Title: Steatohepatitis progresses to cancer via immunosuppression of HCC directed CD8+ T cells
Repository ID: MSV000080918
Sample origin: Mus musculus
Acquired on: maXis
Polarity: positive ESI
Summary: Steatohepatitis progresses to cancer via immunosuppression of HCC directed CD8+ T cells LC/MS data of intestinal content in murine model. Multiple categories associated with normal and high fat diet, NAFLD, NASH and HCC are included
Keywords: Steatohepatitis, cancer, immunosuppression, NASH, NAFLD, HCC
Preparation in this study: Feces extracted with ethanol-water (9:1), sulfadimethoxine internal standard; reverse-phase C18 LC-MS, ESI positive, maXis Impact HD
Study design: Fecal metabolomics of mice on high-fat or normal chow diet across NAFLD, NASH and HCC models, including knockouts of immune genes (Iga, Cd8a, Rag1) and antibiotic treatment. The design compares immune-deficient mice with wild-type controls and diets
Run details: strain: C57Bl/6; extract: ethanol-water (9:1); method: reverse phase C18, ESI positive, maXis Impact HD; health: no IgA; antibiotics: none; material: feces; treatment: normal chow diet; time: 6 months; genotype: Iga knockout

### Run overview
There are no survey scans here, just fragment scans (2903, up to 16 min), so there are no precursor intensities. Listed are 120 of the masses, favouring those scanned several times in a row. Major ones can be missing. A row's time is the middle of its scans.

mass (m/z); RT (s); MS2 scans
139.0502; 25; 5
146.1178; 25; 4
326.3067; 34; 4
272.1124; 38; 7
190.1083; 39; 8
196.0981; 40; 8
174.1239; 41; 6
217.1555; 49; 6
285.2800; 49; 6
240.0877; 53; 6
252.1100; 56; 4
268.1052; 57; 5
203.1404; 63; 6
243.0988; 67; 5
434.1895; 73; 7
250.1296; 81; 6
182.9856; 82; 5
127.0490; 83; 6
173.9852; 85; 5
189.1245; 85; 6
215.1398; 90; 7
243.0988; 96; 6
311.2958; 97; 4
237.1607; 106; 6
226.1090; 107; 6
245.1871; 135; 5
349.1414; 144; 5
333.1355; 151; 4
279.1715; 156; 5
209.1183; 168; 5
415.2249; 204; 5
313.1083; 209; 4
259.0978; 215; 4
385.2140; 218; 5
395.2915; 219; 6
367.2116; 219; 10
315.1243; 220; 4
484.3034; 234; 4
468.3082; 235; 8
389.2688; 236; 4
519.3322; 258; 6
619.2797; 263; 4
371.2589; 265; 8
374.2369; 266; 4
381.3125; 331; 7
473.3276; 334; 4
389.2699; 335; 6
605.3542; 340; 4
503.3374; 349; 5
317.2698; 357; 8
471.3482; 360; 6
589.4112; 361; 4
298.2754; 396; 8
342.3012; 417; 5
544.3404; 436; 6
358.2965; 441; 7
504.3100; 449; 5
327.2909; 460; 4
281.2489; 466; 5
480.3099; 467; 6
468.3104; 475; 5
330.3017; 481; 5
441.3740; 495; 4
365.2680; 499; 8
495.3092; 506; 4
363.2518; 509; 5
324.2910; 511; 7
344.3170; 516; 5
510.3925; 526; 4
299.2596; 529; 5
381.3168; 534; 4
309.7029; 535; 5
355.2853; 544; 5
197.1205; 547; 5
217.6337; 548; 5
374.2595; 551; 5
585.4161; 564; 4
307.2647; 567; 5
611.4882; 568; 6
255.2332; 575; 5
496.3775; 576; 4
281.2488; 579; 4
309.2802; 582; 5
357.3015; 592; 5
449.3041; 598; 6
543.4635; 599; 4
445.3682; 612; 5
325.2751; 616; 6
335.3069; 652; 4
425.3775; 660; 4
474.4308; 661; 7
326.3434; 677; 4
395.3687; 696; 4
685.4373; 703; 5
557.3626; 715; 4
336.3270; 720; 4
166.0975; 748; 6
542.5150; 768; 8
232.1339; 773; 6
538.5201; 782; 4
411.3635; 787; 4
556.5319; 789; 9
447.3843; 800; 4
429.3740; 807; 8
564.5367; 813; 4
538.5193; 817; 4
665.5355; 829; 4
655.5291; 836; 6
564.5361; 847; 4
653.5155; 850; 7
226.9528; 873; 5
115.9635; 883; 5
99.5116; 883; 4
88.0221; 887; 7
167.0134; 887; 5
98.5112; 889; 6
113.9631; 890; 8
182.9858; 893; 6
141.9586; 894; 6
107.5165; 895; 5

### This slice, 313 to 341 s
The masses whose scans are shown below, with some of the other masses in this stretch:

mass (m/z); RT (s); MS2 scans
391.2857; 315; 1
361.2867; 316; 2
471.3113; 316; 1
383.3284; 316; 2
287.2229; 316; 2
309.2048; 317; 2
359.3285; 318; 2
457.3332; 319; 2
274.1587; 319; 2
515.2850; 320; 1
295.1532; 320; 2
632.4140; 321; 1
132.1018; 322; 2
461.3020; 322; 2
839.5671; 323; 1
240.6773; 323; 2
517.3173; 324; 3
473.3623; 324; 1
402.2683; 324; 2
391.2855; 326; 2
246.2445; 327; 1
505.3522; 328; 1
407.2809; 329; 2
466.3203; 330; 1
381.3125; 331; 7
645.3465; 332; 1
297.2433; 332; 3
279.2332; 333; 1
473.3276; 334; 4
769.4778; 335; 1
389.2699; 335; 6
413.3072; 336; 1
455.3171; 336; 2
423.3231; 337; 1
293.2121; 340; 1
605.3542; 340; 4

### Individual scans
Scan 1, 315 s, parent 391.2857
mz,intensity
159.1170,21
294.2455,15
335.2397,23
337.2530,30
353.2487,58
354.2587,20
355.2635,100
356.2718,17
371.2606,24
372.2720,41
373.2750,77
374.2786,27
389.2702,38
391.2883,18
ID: Ion formula C24H39O4+; adduct and structure open.

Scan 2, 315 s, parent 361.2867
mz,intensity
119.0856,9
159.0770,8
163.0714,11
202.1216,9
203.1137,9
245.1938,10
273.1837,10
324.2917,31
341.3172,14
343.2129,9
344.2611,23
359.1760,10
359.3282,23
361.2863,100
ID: Ion formula probably C22H37N2O2+. This scan alone may not settle the call.

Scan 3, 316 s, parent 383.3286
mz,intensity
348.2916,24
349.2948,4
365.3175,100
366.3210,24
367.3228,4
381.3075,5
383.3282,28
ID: Ion formula probably C22H43N2O3+. This scan alone may not settle the call.

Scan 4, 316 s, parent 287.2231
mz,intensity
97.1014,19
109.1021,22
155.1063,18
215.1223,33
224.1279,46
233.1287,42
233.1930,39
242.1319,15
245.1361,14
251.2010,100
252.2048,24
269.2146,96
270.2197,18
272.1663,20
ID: Ion formula C16H31O4+; adduct and structure open.

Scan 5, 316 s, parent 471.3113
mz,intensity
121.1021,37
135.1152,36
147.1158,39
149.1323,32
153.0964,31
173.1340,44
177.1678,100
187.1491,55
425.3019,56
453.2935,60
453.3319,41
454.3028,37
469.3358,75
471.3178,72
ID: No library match. Formula: undetermined. Fragments with one fitting formula: 149.1323 C11H17+.

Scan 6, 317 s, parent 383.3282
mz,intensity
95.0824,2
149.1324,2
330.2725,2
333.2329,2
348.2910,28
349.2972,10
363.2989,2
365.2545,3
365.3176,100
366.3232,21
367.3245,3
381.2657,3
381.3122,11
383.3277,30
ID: Ion formula probably C22H43N2O3+. This scan alone may not settle the call.

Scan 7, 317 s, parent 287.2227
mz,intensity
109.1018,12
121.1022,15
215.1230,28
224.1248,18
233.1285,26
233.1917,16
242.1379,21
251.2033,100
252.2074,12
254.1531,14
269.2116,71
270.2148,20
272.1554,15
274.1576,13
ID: Ion formula C16H31O4+; adduct and structure open.

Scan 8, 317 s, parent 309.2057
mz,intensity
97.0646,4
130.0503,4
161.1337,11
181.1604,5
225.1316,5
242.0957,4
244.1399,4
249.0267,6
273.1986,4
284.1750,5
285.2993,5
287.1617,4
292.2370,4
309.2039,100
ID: Ion formula C16H30NaO4+; adduct and structure open. This ion alone may not settle the call.

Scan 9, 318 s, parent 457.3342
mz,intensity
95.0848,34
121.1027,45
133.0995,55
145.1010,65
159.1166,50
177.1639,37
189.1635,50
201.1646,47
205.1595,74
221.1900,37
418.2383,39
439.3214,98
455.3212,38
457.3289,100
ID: Ion formula C29H45O4+; adduct and structure open. This scan alone may not settle the call.

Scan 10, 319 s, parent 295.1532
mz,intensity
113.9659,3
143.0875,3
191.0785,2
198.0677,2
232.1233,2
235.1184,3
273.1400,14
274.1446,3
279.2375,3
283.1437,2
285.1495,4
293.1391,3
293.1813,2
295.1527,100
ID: Ion formula probably C14H24NaO5+. This ion alone may not settle the call.

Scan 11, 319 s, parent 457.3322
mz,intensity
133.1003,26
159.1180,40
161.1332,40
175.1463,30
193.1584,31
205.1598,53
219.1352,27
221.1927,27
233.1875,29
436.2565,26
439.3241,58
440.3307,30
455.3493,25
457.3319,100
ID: Ion formula C29H45O4+; adduct and structure open. This scan alone may not settle the call.

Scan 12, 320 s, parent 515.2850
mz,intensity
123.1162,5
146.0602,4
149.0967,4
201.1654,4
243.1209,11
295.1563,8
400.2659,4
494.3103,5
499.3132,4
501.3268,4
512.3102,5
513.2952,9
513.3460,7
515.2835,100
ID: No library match. Formula: undetermined. Fragments with one fitting formula: 123.1162 C9H15+.

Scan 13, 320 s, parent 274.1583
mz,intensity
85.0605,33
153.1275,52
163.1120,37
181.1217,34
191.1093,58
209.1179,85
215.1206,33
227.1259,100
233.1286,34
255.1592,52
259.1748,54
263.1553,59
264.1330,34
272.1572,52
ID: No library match. Formula: undetermined. Fragments with one fitting formula: 153.1275 C10H17O+.

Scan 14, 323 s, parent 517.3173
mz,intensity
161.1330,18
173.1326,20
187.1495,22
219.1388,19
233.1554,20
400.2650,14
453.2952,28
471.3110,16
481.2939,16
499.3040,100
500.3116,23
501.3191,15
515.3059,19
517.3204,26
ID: Ion formula C30H45O7+; adduct and structure open. This scan alone may not settle the call.
Peaks: 161.1330 = C12H17+ | 173.1326 = C13H17+ | 471.3110 = C29H43O5+ loss of CH2O2 | 481.2939 = C30H41O5+ loss of 2 H2O | 499.3040 = C30H43O6+ loss of H2O | 500.3116 = C30H44O6+• | 517.3204 = precursor

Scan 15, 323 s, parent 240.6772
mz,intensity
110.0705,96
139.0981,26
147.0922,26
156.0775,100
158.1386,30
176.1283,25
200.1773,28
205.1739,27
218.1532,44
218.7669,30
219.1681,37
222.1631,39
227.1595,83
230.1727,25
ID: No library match. Formula: undetermined.

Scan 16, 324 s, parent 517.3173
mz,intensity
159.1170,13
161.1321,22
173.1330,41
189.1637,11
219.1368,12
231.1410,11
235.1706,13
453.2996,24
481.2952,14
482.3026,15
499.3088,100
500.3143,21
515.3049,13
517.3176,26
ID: C30H45O7+; most likely C30H44O7 as [M+H]+. No structure assigned.
Peaks: 159.1170 = C12H15+ | 161.1321 = C12H17+ | 173.1330 = C13H17+ | 189.1637 = C14H21+ | 219.1368 = C14H19O2+ | 453.2996 = C29H41O4+ loss of CH2O2 + H2O | 481.2952 = C30H41O5+ loss of 2 H2O | 482.3026 = C30H42O5+• | 517.3176 = precursor

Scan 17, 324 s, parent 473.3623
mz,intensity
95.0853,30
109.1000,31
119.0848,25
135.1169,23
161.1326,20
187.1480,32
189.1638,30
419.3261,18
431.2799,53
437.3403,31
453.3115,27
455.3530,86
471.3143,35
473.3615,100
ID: Ion formula probably C30H49O4+.

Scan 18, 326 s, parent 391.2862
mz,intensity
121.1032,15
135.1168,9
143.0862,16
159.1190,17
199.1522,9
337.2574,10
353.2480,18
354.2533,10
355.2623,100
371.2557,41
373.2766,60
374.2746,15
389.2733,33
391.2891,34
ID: Ion formula C24H39O4+; adduct and structure open. This scan alone may not settle the call.

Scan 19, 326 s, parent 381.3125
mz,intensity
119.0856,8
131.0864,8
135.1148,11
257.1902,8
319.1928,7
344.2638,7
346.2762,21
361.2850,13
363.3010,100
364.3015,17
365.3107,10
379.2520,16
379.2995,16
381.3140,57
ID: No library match. Candidate ion formulas, none certain: C22H41N2O3+ 0.90. The first would be C22H40N2O3 as [M+H]+. Assuming C22H41N2O3+: assigned product ions: 363.3010 C22H39N2O2+, 119.0856 C9H11+. Precursor loses H2O to 363.3010.

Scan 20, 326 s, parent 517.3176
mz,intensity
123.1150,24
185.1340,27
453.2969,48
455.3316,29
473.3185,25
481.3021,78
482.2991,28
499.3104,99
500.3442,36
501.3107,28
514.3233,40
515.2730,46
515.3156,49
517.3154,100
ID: Ion formula C30H45O7+; adduct and structure open.

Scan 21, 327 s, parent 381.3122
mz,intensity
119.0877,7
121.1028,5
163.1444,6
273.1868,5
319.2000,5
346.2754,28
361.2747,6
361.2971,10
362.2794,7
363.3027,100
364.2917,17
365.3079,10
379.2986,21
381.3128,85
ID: Ion formula probably C22H41N2O3+.

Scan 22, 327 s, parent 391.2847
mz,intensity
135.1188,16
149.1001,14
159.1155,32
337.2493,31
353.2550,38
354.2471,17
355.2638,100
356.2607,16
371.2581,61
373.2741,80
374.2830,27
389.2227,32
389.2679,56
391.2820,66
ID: Ion formula C24H39O4+; adduct and structure open. This scan alone may not settle the call.

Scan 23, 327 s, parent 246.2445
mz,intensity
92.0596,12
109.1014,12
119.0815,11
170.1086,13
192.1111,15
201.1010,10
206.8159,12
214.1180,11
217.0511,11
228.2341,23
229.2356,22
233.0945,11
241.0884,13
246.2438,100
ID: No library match. Formula: undetermined.

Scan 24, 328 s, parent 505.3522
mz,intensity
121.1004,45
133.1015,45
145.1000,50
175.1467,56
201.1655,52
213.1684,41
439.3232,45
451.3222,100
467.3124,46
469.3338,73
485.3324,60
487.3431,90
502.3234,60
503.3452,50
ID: Ion formula C30H49O6+; adduct and structure open. This scan alone may not settle the call.

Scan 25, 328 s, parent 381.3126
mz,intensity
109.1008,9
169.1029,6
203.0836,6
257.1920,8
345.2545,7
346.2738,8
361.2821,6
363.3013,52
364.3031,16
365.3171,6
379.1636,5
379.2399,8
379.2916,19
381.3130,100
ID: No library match. Formula: undetermined. Precursor loses H2O to 363.3013, H2O + NH3 to 346.2738. Fragments with one fitting formula: 109.1008 C8H13+.

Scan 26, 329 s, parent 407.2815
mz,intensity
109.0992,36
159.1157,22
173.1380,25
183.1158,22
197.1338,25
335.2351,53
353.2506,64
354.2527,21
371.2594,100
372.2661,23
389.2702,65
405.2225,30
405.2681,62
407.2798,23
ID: C24H39O5+; most likely C24H38O5 as [M+H]+. No structure assigned.

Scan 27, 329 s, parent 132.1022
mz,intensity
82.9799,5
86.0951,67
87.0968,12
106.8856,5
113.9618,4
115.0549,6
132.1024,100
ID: Ion formula C6H14NO2+; adduct and structure open. This scan alone may not settle the call.

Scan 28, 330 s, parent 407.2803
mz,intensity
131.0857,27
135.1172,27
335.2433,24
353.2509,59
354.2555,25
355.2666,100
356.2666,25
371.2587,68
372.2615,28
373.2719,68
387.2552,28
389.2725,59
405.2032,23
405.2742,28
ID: C24H39O5+; most likely C24H38O5 as [M+H]+. No structure assigned.

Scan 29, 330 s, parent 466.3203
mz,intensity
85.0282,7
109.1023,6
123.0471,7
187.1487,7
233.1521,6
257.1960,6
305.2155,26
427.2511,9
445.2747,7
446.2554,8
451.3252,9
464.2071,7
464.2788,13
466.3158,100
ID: Ion formula probably C26H44NO6+. This scan alone may not settle the call.

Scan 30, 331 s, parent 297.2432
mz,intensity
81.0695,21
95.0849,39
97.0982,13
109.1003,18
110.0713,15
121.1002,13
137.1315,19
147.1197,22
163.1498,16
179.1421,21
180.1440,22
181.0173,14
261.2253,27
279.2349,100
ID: Ion formula C18H33O3+; adduct and structure open.

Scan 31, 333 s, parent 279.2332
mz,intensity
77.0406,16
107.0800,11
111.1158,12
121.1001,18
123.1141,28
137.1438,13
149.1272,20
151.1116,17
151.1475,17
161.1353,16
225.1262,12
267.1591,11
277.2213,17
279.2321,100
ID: Ion formula probably C18H31O2+.

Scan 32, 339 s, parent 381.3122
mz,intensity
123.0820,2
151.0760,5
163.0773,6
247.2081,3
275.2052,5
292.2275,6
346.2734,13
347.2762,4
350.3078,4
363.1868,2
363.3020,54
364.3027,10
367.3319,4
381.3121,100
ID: Ion formula C22H41N2O3+; adduct and structure open. This scan alone may not settle the call.

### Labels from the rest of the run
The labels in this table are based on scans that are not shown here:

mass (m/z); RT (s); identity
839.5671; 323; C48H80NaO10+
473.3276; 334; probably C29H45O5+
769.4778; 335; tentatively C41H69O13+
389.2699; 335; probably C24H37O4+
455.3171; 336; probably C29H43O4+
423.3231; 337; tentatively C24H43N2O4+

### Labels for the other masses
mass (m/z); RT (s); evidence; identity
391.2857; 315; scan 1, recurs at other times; probably C24H39O4+ (perhaps background, or a peak's tail)
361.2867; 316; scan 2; tentatively C22H37N2O2+
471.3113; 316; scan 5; unknown
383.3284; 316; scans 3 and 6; tentatively C22H43N2O3+
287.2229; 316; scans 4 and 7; probably C16H31O4+
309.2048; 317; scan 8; probably C16H30NaO4+
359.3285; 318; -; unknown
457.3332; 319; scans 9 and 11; probably C29H45O4+
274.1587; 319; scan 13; unknown
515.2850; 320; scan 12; unknown
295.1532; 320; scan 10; tentatively C14H24NaO5+
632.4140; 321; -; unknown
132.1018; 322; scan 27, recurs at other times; probably C6H14NO2+ (perhaps background, or a peak's tail)
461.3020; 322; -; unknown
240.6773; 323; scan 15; unknown
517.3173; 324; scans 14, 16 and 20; probably C30H44O7 [M+H]+
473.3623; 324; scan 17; tentatively C30H49O4+
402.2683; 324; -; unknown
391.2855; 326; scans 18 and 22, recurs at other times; probably C24H39O4+ (perhaps background, or a peak's tail)
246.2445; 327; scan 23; unknown
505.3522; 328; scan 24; probably C30H49O6+
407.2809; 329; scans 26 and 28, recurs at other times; probably C24H38O5 [M+H]+ (perhaps background, or a peak's tail)
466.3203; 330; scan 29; tentatively C26H44NO6+
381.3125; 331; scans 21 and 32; tentatively C22H41N2O3+
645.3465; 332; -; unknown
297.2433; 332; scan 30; probably C18H33O3+
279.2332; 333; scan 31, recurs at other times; tentatively C18H31O2+ (perhaps background, or a peak's tail)
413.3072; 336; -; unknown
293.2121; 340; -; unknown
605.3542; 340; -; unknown